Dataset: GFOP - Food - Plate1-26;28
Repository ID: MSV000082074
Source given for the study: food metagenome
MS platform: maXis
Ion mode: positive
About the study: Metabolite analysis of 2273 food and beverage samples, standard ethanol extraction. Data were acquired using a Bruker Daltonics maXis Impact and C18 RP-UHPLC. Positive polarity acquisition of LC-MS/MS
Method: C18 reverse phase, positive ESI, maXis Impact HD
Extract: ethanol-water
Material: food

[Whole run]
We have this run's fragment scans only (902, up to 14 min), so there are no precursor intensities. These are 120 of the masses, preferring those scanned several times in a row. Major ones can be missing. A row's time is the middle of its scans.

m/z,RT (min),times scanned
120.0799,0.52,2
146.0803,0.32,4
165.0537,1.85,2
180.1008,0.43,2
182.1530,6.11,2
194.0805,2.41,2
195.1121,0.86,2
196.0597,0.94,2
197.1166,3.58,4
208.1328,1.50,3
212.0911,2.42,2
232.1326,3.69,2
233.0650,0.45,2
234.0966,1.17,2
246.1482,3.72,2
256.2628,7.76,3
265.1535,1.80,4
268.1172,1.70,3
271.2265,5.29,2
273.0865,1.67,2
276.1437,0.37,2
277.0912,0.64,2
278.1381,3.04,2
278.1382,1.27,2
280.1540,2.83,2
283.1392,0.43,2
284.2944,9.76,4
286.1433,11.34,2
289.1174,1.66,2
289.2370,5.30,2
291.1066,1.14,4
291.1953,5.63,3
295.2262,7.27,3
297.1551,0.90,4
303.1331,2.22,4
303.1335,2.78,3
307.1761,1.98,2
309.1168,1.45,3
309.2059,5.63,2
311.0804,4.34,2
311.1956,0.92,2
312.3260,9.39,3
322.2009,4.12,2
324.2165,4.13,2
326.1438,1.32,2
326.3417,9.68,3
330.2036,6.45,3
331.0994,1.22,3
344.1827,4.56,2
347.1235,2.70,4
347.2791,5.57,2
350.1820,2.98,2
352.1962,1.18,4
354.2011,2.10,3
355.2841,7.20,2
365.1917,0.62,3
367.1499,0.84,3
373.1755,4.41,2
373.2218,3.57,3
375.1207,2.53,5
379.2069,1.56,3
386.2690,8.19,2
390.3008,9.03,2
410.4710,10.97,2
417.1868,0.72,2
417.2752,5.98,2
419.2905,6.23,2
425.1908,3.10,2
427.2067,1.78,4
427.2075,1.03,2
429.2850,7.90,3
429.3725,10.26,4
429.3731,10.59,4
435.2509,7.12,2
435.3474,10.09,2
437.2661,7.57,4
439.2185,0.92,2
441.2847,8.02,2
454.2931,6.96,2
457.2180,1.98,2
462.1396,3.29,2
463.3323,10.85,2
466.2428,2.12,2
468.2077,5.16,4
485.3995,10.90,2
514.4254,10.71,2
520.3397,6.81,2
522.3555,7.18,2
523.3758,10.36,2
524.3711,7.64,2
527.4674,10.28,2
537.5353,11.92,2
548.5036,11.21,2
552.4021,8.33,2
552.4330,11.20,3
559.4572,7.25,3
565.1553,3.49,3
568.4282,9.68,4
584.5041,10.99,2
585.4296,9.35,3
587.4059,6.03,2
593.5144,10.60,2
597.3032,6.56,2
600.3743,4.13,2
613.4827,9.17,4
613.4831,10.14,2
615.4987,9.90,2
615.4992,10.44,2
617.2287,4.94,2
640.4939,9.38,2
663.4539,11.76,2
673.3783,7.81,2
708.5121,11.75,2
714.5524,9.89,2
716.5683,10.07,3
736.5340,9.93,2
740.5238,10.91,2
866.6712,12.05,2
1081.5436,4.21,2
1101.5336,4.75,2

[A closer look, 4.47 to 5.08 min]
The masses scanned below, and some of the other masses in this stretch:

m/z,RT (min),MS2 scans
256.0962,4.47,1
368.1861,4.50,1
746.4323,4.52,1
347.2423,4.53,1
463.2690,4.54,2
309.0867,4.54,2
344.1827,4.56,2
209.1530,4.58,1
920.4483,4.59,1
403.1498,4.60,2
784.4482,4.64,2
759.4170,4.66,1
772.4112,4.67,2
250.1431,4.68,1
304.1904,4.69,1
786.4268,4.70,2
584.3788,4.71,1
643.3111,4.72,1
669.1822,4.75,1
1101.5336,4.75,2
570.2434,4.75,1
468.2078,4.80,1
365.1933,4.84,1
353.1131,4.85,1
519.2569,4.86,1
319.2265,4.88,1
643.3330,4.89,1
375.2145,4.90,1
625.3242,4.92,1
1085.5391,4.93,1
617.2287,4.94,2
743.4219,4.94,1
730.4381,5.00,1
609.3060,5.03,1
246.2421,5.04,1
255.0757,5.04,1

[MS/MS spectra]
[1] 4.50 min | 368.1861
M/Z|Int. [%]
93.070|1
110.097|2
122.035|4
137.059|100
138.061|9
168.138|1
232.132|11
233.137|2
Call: Best ion formula, uncertain: C22H26NO4+. Estimated probability 0.71.
Peak formulas, by exact mass:
- 232.132 C14H18NO2+ (loss of C8H8O2)
- 137.059 C8H9O2+

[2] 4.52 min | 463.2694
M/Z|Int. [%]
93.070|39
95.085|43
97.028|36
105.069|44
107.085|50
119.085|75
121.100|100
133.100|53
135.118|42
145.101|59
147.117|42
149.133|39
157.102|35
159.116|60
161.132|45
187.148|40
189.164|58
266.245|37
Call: Best ion formula, uncertain: C26H39O7+. Estimated probability 0.50.
Peak formulas, by exact mass:
- 189.164 C14H21+
- 187.148 C14H19+
- 161.132 C12H17+
- 159.116 C12H15+
- 145.101 C11H13+
- 133.100 C10H13+
- 121.100 C9H13+
- 119.085 C9H11+
- 107.085 C8H11+
- 105.069 C8H9+
- 97.028 C5H5O2+
- 95.085 C7H11+
- 93.070 C7H9+

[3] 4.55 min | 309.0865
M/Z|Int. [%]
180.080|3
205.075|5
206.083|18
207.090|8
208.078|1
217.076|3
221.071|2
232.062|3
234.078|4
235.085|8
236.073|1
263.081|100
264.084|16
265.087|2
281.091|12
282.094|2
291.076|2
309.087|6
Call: The ion is C17H13N2O4+. Estimated probability 1.00. Class: Harmala alkaloids.
Peak formulas, by exact mass:
- 309.087 C17H13N2O4+ precursor
- 281.091 C16H13N2O3+ (loss of CO)
- 263.081 C16H11N2O2+ (loss of CH2O2)
- 235.085 C15H11N2O+ (loss of C2H2O3)
- 206.083 C14H10N2+•
- 205.075 C14H9N2+ (loss of C3H4O4)

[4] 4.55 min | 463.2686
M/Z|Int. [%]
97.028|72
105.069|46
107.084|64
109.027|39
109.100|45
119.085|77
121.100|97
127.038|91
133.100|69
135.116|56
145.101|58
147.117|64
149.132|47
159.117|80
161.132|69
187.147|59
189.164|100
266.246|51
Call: Best ion formula, uncertain: C26H39O7+. Estimated probability 0.50.
Peak formulas, by exact mass:
- 189.164 C14H21+
- 187.147 C14H19+
- 161.132 C12H17+
- 159.117 C12H15+
- 149.132 C11H17+
- 147.117 C11H15+
- 145.101 C11H13+
- 135.116 C10H15+
- 133.100 C10H13+
- 127.038 C6H7O3+
- 121.100 C9H13+
- 119.085 C9H11+
- 109.100 C8H13+
- 109.027 C6H5O2+
- 107.084 C8H11+
- 105.069 C8H9+
- 97.028 C5H5O2+

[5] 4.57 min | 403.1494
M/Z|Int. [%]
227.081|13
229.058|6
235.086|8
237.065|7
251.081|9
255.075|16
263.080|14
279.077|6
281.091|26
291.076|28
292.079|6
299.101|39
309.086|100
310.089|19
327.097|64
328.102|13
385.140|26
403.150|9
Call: Best ion formula, uncertain: C20H23N2O7+. Estimated probability 0.59.
Peak formulas, by exact mass:
- 403.150 C20H23N2O7+ precursor
- 309.086 C17H13N2O4+
- 299.101 C16H15N2O4+ (loss of C4H8O3)
- 291.076 C17H11N2O3+
- 281.091 C16H13N2O3+ (loss of C4H10O4)
- 255.075 C14H11N2O3+ (loss of C6H12O4)
- 251.081 C15H11N2O2+ (loss of C5H12O5)
- 237.065 C14H9N2O2+ (loss of C6H14O5)
- 235.086 C15H11N2O+ (loss of C5H12O6)
- 227.081 C13H11N2O2+ (loss of C7H12O5)

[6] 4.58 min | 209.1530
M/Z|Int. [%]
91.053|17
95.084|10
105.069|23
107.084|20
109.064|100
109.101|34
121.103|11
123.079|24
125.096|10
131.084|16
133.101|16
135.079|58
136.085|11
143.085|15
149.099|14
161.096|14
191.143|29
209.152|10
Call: Ion C13H21O2+, likely [M+H]+ of C13H20O2; structure open. Estimated probability 0.82.
Peak formulas, by exact mass:
- 209.152 C13H21O2+ precursor
- 191.143 C13H19O+ (loss of H2O)
- 143.085 C11H11+
- 135.079 C9H11O+ (loss of C4H10O)
- 133.101 C10H13+ (loss of C3H8O2)
- 125.096 C8H13O+ (loss of C5H8O)
- 123.079 C8H11O+ (loss of C5H10O)
- 109.101 C8H13+ (loss of C5H8O2)
- 109.064 C7H9O+ (loss of C6H12O)
- 105.069 C8H9+ (loss of C5H12O2)
- 95.084 C7H11+ (loss of C6H10O2)
- 91.053 C7H7+ (loss of C6H14O2)

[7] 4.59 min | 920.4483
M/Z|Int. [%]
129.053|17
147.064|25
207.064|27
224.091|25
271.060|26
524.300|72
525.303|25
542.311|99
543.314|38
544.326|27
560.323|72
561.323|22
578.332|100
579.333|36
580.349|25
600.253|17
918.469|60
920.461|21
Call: Best ion formula, uncertain: C43H70NO20+. Estimated probability 0.80. Class: Steroids and steroid derivatives.
Peak formulas, by exact mass:
- 578.332 C31H48NO9+
- 560.323 C24H50NO13+
- 544.326 C31H46NO7+
- 224.091 C11H14NO4+
- 207.064 C11H11O4+
- 147.064 C6H11O4+
- 129.053 C6H9O3+

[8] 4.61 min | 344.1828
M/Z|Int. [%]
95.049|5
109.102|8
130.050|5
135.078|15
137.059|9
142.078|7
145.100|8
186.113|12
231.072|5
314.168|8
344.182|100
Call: Best ion formula, uncertain: C18H27NNaO4+. Estimated probability 0.72.
Peak formulas, by exact mass:
- 344.182 C18H27NNaO4+ precursor
- 145.100 C11H13+ (loss of C7H14NNaO4)
- 137.059 C8H9O2+
- 135.078 C7H12NaO+
- 130.050 C5H8NO3+
- 95.049 C6H7O+

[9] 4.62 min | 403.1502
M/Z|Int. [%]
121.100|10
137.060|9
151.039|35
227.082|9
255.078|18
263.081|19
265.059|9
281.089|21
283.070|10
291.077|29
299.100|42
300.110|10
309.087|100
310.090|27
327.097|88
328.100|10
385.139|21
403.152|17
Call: Best ion formula, uncertain: C20H23N2O7+.

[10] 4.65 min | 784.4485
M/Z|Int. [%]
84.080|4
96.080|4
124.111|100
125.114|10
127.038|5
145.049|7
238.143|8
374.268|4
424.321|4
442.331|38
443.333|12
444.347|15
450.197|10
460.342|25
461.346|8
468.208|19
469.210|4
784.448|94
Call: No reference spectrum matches. Formula: undetermined. Mass differences fit C12H20O10 to 460.342. Fragments with one fitting formula: 145.049 C6H9O4+, 124.111 C8H14N+.

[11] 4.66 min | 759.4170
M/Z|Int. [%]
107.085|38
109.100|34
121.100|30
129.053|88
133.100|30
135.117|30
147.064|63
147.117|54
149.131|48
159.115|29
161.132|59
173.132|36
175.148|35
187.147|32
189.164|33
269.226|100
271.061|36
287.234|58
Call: Ion C38H63O15+, likely [M+H]+ of C38H62O15; structure open. Estimated probability 0.82. Class: Prenol lipids.
Peak formulas, by exact mass:
- 287.234 C20H31O+
- 269.226 C20H29+
- 189.164 C14H21+
- 187.147 C14H19+
- 175.148 C13H19+
- 173.132 C13H17+
- 161.132 C12H17+
- 159.115 C12H15+
- 149.131 C11H17+
- 147.117 C11H15+
- 147.064 C6H11O4+
- 135.117 C10H15+
- 133.100 C10H13+
- 121.100 C9H13+
- 109.100 C8H13+
- 107.085 C8H11+

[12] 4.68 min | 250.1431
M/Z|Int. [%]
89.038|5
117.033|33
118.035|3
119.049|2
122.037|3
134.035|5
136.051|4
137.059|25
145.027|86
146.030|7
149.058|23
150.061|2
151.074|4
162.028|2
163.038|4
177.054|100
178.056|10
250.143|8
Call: The ion is C14H20NO3+. Estimated probability 1.00. Class: Cinnamic acids and derivatives.
Peak formulas, by exact mass:
- 250.143 C14H20NO3+ precursor
- 177.054 C10H9O3+ (loss of C4H11N)
- 163.038 C9H7O3+ (loss of C5H13N)
- 149.058 C9H9O2+ (loss of C5H11NO)
- 137.059 C8H9O2+ (loss of C6H11NO)
- 117.033 C8H5O+ (loss of C6H15NO2)
- 89.038 C7H5+ (loss of C7H15NO3)

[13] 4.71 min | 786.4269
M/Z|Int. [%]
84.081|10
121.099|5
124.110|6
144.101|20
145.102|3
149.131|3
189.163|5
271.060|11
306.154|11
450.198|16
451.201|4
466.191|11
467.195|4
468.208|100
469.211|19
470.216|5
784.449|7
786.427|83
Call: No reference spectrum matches. Formula: undetermined. Fragments with one fitting formula: 144.101 C7H14NO2+, 84.081 C5H10N+.

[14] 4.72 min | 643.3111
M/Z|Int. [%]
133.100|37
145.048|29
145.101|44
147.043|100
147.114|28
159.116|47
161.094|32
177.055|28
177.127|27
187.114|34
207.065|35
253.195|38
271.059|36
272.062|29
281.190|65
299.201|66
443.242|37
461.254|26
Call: Best ion formula, uncertain: C35H47O11+. Estimated probability 0.80.
Peak formulas, by exact mass:
- 443.242 C26H35O6+
- 271.059 C15H11O5+
- 177.127 C12H17O+
- 161.094 C11H13O+
- 159.116 C12H15+
- 147.043 C9H7O2+
- 145.101 C11H13+
- 133.100 C10H13+

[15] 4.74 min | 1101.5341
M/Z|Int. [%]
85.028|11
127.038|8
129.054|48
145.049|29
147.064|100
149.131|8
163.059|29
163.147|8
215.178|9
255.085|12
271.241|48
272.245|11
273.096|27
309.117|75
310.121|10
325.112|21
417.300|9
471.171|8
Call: Ion C50H85O26+, likely [M+H]+ of C50H84O26; structure open. Estimated probability 0.98. Class: Prenol lipids.
Candidates for C50H84O26 [M+H]+, with the chance of each:
- C=CC(C)(CCC=C(C)CCC=C(C)CCC=C(C)COC1OC(COC2OC(C)C(O)C(O)C2O)C(O)C(O)C1OC1OC(CO)C(O)C(O)C1O)OC1OC(CO)C(O)C(O)C1OC1OC(CO)C(O)C(O)C1O: 20%
- Capsianoside III, C=CC(C)(CCC=C(C)CCC=C(C)CCC=C(C)COC1OC(CO)C(O)C(O)C1OC1OC(COC2OC(C)C(O)C(O)C2O)C(O)C(O)C1O)OC1OC(CO)C(O)C(O)C1OC1OC(CO)C(O)C(O)C1O: 17%
- C=CC(C)(CCC=C(C)CCC=C(C)CCC=C(C)COC1OC(COC2OC(C)C(O)C(O)C2O)C(O)C(O)C1OC1OC(CO)C(O)C(O)C1O)OC1OC(CO)C(OC2OC(CO)C(O)C(O)C2O)C(O)C1O: 5%
- C=CC(C)(CCC=C(C)CCC=C(C)C(O)CC=C(C)COC1OC(COC2OC(C)C(O)C(O)C2O)C(OC2OC(C)C(O)C(O)C2O)C(O)C1O)OC1OC(CO)C(O)C(O)C1OC1OC(CO)C(O)C(O)C1O: 4%
- not listed: 54%
Peak formulas, by exact mass:
- 471.171 C36H23O+
- 325.112 C12H21O10+
- 309.117 C12H21O9+
- 273.096 C12H17O7+
- 271.241 C20H31+
- 255.085 C12H15O6+
- 215.178 C16H23+
- 163.147 C12H19+
- 163.059 C6H11O5+
- 149.131 C11H17+
- 147.064 C6H11O4+
- 145.049 C6H9O4+
- 129.054 C6H9O3+
- 127.038 C6H7O3+
- 85.028 C4H5O2+

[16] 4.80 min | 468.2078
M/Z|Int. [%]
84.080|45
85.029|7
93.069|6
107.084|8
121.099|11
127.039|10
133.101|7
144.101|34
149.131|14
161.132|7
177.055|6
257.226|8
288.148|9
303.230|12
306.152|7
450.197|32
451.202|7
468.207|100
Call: Best ion formula, uncertain: C19H34NO12+. Estimated probability 0.57.
Peak formulas, by exact mass:
- 468.207 C19H34NO12+ precursor
- 306.152 C13H24NO7+ (loss of C6H10O5)
- 177.055 C10H9O3+
- 161.132 C12H17+
- 149.131 C11H17+
- 144.101 C7H14NO2+
- 133.101 C10H13+
- 127.039 C6H7O3+
- 107.084 C8H11+
- 93.069 C7H9+
- 84.080 C5H10N+

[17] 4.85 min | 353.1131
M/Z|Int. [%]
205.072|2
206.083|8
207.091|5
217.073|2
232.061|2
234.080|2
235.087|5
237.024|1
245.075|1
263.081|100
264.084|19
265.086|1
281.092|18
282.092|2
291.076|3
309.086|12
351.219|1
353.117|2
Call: Best ion formula, uncertain: C19H17N2O5+. Estimated probability 0.71.
Candidates for C19H16N2O5 [M+H]+, with the chance of each:
- COC(=O)COC(=O)c1ccccc1Cc1nc2ccccc2c(=O)[nH]1: 10%
- not listed: 90%
Peak formulas, by exact mass:
- 309.086 C17H13N2O4+ (loss of C2H4O)
- 281.092 C16H13N2O3+ (loss of C3H4O2)
- 263.081 C16H11N2O2+ (loss of C3H6O3)
- 207.091 C14H11N2+ (loss of C5H6O5)

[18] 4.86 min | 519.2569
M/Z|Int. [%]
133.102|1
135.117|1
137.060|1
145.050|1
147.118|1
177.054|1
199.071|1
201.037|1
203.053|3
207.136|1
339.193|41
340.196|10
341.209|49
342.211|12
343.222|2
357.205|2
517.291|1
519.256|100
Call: Ion C26H40NaO9+, likely [M+Na]+ of C26H40O9; structure open. Estimated probability 0.94.
Peak formulas, by exact mass:
- 519.256 C26H40NaO9+ precursor
- 341.209 C22H29O3+
- 339.193 C20H28NaO3+ (loss of C6H12O6)
- 203.053 C8H11O6+

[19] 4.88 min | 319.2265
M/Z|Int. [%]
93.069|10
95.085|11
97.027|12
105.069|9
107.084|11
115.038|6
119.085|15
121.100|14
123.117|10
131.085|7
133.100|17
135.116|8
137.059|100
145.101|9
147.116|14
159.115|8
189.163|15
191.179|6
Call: The ion is C20H31O3+. Estimated probability 1.00.
Peak formulas, by exact mass:
- 191.179 C14H23+ (loss of C6H8O3)
- 189.163 C14H21+ (loss of C6H10O3)
- 159.115 C12H15+ (loss of C8H16O3)
- 147.116 C11H15+ (loss of C9H16O3)
- 145.101 C11H13+ (loss of C9H18O3)
- 137.059 C8H9O2+ (loss of C12H22O)
- 135.116 C10H15+ (loss of C10H16O3)
- 133.100 C10H13+ (loss of C10H18O3)
- 131.085 C10H11+ (loss of C10H20O3)
- 123.117 C9H15+ (loss of C11H16O3)
- 121.100 C9H13+ (loss of C11H18O3)
- 119.085 C9H11+
- 115.038 C5H7O3+
- 107.084 C8H11+
- 105.069 C8H9+
- 97.027 C5H5O2+
- 95.085 C7H11+
- 93.069 C7H9+

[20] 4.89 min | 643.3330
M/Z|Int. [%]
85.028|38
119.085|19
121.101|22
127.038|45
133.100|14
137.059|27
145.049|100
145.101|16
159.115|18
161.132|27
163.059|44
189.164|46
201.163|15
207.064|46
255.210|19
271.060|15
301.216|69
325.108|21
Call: Ion C32H51O13+, likely [M+H]+ of C32H50O13; structure open. Estimated probability 0.83.
Candidates for C32H50O13 [M+H]+, with the chance of each:
- Steviolbioside, C=C1CC23CCC4C(C)(C(=O)O)CCCC4(C)C2CCC1(OC1OC(CO)C(O)C(O)C1OC1OC(CO)C(O)C(O)C1O)C3: 13%
- not listed: 87%
Peak formulas, by exact mass:
- 301.216 C20H29O2+
- 271.060 C15H11O5+
- 207.064 C11H11O4+
- 201.163 C15H21+
- 163.059 C6H11O5+
- 161.132 C12H17+
- 159.115 C12H15+
- 145.101 C11H13+
- 145.049 C6H9O4+
- 137.059 C8H9O2+
- 133.100 C10H13+
- 127.038 C6H7O3+
- 121.101 C9H13+
- 119.085 C9H11+
- 85.028 C4H5O2+

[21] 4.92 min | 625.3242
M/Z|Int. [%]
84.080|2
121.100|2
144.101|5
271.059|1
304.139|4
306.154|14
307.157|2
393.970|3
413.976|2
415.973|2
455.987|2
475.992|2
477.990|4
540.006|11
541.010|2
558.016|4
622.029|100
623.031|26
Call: Best ion formula, uncertain: C32H49O12+. Another ion of the same compound would help confirm this. Much of the strong signal is not assigned to this ion.

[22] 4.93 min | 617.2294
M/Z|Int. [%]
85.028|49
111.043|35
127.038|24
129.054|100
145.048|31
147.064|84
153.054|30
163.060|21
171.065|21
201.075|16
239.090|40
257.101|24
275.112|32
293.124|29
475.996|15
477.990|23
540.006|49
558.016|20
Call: The ion is C24H41O18+. Estimated probability 0.95.
Peak formulas, by exact mass:
- 275.112 C12H19O7+
- 257.101 C12H17O6+
- 239.090 C12H15O5+
- 201.075 C9H13O5+
- 171.065 C8H11O4+
- 163.060 C6H11O5+
- 153.054 C8H9O3+
- 147.064 C6H11O4+
- 145.048 C6H9O4+
- 129.054 C6H9O3+
- 127.038 C6H7O3+
- 111.043 C6H7O2+
- 85.028 C4H5O2+

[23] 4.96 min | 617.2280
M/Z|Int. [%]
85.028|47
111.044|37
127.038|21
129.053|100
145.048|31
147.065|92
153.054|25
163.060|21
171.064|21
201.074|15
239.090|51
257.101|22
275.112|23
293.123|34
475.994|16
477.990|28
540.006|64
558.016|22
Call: The ion is C24H41O18+. Estimated probability 0.95.
Peak formulas, by exact mass:
- 275.112 C12H19O7+
- 257.101 C12H17O6+
- 239.090 C12H15O5+
- 201.074 C9H13O5+
- 171.064 C8H11O4+
- 163.060 C6H11O5+
- 153.054 C8H9O3+
- 147.065 C6H11O4+
- 145.048 C6H9O4+
- 129.053 C6H9O3+
- 127.038 C6H7O3+
- 111.044 C6H7O2+
- 85.028 C4H5O2+

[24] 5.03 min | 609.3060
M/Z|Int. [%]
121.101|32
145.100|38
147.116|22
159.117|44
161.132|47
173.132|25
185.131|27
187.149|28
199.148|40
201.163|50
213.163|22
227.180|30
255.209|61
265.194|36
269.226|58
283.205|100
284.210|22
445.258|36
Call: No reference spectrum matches. Formula: undetermined. Fragments with one fitting formula: 173.132 C13H17+, 161.132 C12H17+, 147.116 C11H15+, 145.100 C11H13+, 121.101 C9H13+.

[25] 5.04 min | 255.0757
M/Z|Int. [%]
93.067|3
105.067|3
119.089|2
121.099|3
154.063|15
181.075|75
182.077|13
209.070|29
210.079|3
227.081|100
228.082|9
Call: Ion C14H11N2O3+, likely [M+H]+ of C14H10N2O3; structure open. Estimated probability 1.00.
Candidates for C14H10N2O3 [M+H]+, with the chance of each:
- 9H-Pyrido(3,4-b)indole-3-carboxylic acid, 1-acetyl-, CC(=O)c1nc(C(=O)O)cc2c1[nH]c1ccccc12: 15%
- O=C(O)c1cc2c([nH]c3ccccc32)c(C=CO)n1 (in silico): 10%
- not listed: 75%
Peak formulas, by exact mass:
- 227.081 C13H11N2O2+ (loss of CO)
- 209.070 C13H9N2O+ (loss of CH2O2)
- 181.075 C12H9N2+ (loss of C2H2O3)
- 154.063 C11H8N+ (loss of C3H3NO3)

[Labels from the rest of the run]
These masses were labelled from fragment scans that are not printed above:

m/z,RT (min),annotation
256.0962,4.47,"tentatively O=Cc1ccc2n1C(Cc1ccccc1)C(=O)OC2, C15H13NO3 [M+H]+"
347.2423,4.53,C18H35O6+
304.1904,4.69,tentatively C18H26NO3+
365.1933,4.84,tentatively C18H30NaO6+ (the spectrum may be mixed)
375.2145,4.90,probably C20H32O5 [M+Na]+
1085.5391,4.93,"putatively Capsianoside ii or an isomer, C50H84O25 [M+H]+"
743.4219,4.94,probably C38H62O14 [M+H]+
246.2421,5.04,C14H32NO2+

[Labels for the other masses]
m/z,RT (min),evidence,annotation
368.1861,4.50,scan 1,tentatively C22H26NO4+
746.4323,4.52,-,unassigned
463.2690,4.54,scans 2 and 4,tentatively C26H39O7+
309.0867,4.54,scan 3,C17H13N2O4+
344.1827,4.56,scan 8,tentatively C18H27NNaO4+
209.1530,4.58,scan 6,probably C13H20O2 [M+H]+
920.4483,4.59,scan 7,tentatively C43H70NO20+
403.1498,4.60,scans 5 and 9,tentatively C20H23N2O7+
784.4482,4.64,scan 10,unassigned
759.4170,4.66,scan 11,probably C38H62O15 [M+H]+
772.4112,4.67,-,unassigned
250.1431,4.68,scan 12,C14H20NO3+
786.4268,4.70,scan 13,unassigned
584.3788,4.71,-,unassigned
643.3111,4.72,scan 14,tentatively C35H47O11+
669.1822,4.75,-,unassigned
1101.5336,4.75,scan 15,probably C50H84O26 [M+H]+
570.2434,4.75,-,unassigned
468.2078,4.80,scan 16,tentatively C19H34NO12+
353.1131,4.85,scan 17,tentatively C19H17N2O5+
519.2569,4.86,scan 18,probably C26H40O9 [M+Na]+
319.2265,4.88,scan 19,C20H31O3+
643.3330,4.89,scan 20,probably C32H50O13 [M+H]+
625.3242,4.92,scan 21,tentatively C32H49O12+ (the spectrum may be mixed)
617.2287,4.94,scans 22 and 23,C24H41O18+
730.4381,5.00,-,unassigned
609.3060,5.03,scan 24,unassigned
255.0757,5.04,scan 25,probably C14H10N2O3 [M+H]+